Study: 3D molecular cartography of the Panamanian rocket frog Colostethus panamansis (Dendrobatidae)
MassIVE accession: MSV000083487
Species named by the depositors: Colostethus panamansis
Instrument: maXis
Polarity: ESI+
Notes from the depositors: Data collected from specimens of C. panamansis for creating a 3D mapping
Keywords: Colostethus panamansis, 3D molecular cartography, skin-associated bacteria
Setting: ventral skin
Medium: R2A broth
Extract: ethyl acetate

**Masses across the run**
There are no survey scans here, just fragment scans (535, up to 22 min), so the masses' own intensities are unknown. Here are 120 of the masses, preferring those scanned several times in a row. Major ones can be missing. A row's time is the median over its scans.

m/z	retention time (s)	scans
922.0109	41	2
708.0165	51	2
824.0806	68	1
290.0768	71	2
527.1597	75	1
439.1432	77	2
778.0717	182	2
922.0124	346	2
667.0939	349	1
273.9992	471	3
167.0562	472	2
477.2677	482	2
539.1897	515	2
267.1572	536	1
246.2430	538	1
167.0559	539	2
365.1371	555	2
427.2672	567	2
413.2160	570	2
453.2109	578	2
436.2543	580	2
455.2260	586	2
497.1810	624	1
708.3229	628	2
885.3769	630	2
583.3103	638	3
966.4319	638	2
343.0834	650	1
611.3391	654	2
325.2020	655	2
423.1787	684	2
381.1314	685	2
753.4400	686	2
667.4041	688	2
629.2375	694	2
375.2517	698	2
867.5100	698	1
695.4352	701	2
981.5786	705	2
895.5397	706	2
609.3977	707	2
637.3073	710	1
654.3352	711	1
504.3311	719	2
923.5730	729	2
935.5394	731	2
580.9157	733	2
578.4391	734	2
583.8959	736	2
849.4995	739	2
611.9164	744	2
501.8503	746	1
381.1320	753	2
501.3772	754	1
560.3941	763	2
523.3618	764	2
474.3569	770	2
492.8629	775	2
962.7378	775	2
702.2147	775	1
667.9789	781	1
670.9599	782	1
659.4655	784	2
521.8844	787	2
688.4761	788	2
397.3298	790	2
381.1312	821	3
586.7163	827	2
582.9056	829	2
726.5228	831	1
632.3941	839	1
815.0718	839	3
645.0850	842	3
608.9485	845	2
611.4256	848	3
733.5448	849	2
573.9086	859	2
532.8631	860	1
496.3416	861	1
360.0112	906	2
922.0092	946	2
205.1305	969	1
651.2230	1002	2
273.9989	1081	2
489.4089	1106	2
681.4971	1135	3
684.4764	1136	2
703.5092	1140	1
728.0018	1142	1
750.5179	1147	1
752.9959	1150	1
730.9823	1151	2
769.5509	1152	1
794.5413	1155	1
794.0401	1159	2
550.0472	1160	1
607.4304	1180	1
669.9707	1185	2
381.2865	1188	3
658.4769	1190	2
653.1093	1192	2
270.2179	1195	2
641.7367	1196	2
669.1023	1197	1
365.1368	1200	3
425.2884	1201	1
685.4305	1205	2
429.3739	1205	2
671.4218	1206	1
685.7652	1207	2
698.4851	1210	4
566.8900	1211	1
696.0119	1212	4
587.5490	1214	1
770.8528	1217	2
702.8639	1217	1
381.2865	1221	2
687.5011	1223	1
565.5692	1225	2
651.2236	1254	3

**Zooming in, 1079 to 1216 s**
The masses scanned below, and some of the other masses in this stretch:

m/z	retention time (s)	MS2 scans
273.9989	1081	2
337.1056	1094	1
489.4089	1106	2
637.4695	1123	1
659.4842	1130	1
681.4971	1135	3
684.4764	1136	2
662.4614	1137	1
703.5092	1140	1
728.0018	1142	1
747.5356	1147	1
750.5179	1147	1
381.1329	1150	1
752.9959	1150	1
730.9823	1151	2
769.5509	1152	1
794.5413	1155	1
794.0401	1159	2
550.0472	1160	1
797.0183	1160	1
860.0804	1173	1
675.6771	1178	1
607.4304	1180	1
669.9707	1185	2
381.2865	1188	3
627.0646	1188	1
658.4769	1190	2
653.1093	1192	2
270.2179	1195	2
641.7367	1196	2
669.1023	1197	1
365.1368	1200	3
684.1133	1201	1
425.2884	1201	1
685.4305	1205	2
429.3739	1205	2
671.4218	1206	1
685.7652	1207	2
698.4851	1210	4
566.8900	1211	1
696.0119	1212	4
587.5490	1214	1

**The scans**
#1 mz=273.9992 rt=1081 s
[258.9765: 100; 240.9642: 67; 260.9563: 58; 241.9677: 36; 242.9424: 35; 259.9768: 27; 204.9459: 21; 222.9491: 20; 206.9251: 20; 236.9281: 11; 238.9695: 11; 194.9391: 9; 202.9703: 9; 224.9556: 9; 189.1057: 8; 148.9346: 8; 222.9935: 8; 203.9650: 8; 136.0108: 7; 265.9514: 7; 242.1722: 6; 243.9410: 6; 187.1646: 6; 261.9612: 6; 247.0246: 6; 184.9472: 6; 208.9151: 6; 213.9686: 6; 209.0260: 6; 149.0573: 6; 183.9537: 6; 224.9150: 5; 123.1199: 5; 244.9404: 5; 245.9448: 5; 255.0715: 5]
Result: Reads as inorganic or metal-containing ion.

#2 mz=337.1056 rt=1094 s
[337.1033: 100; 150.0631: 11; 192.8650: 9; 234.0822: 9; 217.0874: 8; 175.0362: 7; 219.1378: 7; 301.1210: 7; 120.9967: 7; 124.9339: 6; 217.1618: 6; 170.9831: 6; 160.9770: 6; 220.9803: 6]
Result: Tentative composition C18H18NaO5+. This ion alone may not settle the call.

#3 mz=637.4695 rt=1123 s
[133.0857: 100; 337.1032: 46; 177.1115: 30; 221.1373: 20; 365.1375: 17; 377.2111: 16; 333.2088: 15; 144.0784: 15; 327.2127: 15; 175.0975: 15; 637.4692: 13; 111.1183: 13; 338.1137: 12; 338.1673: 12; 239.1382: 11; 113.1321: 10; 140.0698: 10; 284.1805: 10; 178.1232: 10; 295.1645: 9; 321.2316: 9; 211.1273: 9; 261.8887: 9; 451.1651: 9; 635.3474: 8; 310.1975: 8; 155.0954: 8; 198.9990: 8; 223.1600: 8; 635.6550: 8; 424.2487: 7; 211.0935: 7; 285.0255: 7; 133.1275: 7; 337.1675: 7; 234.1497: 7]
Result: By mass alone: 113.1321 C8H17+, 111.1183 C8H15+. No formula scored well. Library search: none.

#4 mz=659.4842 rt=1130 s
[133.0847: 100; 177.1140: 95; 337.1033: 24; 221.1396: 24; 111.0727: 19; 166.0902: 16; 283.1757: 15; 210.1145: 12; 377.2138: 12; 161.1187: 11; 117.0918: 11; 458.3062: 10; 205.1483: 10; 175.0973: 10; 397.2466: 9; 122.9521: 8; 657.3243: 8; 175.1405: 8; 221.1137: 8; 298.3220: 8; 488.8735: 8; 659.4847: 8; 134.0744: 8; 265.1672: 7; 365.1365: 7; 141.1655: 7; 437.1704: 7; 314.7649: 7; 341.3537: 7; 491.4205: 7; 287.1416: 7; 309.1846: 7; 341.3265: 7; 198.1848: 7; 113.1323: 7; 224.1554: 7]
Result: By mass alone: 141.1655 C10H21+, 113.1323 C8H17+. No formula scored well. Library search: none.

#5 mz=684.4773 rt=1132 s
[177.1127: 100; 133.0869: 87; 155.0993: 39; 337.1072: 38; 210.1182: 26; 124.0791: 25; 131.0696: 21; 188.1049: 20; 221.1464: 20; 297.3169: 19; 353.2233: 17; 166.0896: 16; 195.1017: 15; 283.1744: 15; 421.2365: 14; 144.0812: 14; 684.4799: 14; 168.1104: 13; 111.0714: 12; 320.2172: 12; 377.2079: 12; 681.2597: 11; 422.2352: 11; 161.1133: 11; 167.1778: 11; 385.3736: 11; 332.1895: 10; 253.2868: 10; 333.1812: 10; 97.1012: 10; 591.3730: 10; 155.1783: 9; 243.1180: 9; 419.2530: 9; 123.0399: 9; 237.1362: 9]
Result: By mass alone: 167.1778 C12H23+, 155.1783 C11H23+, 97.1012 C7H13+. No formula scored well. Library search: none.

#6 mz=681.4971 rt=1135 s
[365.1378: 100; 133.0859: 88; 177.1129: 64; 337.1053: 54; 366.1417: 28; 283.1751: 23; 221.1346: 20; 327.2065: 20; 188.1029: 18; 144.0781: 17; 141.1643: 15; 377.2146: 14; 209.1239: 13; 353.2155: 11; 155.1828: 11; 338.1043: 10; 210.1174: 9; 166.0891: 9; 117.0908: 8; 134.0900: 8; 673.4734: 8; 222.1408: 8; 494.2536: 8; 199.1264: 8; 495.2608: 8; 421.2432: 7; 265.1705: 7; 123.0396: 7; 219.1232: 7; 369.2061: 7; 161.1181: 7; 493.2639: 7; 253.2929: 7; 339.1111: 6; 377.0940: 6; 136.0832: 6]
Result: By mass alone: 141.1643 C10H21+. No formula scored well. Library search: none.

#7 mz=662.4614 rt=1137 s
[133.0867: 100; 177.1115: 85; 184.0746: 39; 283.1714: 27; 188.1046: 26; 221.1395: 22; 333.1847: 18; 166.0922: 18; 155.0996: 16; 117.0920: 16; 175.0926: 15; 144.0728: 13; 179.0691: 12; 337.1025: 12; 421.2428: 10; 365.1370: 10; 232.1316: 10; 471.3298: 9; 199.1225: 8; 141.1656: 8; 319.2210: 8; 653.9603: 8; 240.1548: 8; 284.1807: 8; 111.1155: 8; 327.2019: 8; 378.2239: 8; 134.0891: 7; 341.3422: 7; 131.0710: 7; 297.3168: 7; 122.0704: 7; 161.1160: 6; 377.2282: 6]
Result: By mass alone: 141.1656 C10H21+, 111.1155 C8H15+. No formula scored well. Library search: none.

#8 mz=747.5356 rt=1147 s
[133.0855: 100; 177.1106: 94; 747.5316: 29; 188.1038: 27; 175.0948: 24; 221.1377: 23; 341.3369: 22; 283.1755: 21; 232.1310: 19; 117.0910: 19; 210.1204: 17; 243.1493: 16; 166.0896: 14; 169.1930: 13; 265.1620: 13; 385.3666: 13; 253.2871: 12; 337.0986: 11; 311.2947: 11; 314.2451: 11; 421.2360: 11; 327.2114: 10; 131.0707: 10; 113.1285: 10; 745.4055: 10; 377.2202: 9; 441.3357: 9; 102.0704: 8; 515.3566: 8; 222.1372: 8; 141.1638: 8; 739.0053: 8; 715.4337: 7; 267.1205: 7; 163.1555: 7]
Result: By mass alone: 163.1555 C6H19N4O+, 141.1638 C10H21+. No formula scored well. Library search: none.

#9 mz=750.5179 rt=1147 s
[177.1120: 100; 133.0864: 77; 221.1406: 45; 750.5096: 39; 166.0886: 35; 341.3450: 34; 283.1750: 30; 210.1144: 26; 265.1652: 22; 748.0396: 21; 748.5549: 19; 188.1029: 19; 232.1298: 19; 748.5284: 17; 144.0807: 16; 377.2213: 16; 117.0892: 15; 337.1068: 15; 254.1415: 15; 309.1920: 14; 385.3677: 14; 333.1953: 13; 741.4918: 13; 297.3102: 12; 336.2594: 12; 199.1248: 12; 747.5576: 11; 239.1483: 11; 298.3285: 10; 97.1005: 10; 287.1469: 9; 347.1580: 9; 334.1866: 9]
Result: By mass alone: 97.1005 C7H13+. Formula candidates: C42H72NO10+, score 0.17. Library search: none.

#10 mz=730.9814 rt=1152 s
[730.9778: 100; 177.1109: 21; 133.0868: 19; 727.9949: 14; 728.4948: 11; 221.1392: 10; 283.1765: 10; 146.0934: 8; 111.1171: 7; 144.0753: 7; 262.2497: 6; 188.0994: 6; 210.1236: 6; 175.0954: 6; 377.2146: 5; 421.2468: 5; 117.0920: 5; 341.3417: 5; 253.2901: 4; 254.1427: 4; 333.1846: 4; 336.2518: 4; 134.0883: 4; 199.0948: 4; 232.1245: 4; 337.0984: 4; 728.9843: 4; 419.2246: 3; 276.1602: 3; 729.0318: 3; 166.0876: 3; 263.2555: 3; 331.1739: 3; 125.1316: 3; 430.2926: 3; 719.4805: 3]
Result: By mass alone: 125.1316 C9H17+, 111.1171 C8H15+. No formula scored well. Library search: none.

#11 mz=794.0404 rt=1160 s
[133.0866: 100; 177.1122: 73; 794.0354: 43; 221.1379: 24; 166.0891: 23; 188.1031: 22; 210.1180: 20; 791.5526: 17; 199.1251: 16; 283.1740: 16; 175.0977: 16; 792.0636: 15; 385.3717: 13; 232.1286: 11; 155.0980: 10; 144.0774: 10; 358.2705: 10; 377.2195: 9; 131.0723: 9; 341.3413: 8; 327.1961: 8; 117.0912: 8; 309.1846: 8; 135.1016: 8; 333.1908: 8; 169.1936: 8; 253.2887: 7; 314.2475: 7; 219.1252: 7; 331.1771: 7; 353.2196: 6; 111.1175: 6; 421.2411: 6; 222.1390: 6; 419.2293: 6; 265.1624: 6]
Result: By mass alone: 169.1936 C12H25+, 111.1175 C8H15+. No formula scored well. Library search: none.

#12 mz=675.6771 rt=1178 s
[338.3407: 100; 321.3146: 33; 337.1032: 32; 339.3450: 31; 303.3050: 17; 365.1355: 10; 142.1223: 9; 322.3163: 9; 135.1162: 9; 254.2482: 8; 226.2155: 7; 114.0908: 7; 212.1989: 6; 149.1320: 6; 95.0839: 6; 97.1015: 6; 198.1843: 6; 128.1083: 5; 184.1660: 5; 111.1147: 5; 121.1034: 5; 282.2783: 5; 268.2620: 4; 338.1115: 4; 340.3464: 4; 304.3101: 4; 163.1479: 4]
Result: The ion is C44H87N2O2+.
Assigned peaks: 338.3407: C22H44NO+ | 321.3146: C22H41O+ | 303.3050: C22H39+ | 282.2783: C18H36NO+ | 268.2620: C17H34NO+ | 254.2482: C16H32NO+ | 226.2155: C14H28NO+ | 212.1989: C13H26NO+ | 198.1843: C12H24NO+ | 163.1479: C12H19+ | 149.1320: C11H17+ | 142.1223: C8H16NO+ | 135.1162: C10H15+ | 128.1083: C7H14NO+ | 114.0908: C6H12NO+ | 97.1015: C7H13+ | 95.0839: C7H11+

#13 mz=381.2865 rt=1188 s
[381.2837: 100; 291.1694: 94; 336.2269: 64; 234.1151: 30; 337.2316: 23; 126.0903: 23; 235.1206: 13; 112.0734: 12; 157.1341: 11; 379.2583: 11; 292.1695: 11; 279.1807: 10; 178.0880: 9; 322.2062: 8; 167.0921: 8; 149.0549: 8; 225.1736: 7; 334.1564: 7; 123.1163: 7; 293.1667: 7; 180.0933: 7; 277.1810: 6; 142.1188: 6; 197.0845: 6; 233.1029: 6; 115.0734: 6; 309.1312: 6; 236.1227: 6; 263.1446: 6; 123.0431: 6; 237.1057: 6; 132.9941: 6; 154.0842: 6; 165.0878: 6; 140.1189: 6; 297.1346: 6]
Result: Tentative composition C20H37N4O3+. A better scan would help confirm this.

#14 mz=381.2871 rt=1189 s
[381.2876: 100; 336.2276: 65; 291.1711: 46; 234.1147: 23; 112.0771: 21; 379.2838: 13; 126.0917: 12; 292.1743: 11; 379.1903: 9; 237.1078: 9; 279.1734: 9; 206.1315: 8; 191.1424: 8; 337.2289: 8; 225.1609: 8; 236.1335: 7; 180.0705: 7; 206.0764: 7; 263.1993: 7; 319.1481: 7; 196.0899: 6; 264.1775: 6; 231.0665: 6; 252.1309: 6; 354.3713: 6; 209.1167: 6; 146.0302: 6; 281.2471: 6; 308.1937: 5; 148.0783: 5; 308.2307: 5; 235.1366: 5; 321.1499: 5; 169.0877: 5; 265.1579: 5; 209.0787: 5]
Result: Tentative composition C20H37N4O3+. A better scan would help confirm this.

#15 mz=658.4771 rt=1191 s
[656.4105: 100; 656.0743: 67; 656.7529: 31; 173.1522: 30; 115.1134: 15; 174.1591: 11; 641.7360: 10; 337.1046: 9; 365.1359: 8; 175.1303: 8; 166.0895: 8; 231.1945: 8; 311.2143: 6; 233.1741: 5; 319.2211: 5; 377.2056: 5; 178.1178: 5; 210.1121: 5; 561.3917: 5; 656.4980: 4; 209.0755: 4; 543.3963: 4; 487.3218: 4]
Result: By mass alone: 174.1591 C8H20N3O+, 115.1134 C7H15O+. No formula scored well. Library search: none.

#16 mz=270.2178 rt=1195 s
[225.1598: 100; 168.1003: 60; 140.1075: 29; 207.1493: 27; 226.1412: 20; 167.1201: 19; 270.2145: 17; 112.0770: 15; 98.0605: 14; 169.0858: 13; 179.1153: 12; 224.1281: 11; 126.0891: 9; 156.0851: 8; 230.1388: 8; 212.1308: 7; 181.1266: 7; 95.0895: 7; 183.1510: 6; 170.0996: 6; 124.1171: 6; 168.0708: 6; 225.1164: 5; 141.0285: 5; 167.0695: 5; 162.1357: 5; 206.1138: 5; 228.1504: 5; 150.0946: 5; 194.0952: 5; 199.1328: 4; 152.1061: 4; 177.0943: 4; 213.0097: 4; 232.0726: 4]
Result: Tentative composition C14H28N3O2+.
Assigned peaks: 270.2145: C14H28N3O2+ (precursor) | 225.1598: C12H21N2O2+ loss of C2H7N | 207.1493: C12H19N2O+ | 183.1510: C10H19N2O+ loss of C4H9NO | 168.1003: C9H14NO2+ loss of C5H14N2 | 152.1061: C9H14NO+ loss of C5H14N2O | 140.1075: C8H14NO+ loss of C6H14N2O | 112.0770: C6H10NO+ loss of C8H18N2O | 98.0605: C5H8NO+ loss of C9H20N2O

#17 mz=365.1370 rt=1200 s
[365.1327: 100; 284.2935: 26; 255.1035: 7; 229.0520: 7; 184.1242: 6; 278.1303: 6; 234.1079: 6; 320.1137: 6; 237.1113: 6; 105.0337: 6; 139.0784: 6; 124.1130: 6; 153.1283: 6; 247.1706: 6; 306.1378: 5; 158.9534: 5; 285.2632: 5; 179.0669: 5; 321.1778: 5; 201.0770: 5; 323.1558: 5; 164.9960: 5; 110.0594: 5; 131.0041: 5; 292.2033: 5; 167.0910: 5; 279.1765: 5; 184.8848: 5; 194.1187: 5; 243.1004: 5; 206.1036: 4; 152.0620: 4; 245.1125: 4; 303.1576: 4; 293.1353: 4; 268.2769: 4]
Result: Precursor loses CH3NO to 320.1137. By mass alone: 124.1130 C8H14N+. No formula scored well. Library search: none.

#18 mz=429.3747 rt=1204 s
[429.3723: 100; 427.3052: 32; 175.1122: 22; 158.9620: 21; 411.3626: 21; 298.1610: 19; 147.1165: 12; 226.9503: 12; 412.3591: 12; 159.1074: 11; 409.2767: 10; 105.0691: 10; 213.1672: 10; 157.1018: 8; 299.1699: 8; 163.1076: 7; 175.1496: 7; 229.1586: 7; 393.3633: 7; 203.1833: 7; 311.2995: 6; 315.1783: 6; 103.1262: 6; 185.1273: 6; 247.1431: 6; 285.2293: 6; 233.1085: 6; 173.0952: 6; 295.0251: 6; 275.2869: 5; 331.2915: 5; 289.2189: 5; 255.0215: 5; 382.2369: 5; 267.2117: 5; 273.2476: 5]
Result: Tentative composition C29H49O2+. A better scan would help confirm this.

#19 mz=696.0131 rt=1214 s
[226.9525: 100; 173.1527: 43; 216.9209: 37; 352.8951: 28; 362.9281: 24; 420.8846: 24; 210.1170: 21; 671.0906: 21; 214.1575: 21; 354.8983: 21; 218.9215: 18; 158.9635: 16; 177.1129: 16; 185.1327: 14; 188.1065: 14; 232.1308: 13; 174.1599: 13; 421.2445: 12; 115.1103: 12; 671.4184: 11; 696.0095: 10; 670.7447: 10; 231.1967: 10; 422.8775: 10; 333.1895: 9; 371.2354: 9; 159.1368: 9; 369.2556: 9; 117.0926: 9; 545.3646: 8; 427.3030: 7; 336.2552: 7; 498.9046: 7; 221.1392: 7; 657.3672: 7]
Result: By mass alone: 174.1599 C8H20N3O+, 117.0926 C6H13O2+. No formula scored well. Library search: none.

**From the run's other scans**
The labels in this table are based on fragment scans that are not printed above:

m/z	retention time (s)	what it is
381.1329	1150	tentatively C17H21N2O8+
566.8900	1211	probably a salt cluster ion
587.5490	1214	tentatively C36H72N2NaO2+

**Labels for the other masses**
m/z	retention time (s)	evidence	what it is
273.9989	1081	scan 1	probably an inorganic or metal-containing ion
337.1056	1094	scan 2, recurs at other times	tentatively C18H18NaO5+ (perhaps background, or a peak's tail)
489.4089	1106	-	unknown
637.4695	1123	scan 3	unknown
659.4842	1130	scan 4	unknown
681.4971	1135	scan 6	unknown
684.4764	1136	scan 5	unknown
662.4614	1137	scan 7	unknown
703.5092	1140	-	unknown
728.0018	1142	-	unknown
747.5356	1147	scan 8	unknown
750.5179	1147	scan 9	unknown
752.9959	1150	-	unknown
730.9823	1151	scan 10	unknown
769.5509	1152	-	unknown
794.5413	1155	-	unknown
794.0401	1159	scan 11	unknown
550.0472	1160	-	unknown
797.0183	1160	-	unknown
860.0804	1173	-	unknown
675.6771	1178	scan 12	C44H87N2O2+
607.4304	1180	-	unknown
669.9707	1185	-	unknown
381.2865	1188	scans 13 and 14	tentatively C20H37N4O3+
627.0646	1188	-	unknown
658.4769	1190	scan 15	unknown
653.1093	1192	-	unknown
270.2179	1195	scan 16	tentatively C14H28N3O2+
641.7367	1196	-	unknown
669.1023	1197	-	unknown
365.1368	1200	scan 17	unknown
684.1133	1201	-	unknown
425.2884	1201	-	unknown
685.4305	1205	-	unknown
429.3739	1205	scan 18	tentatively C29H49O2+
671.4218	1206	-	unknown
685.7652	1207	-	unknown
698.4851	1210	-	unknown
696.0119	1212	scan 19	unknown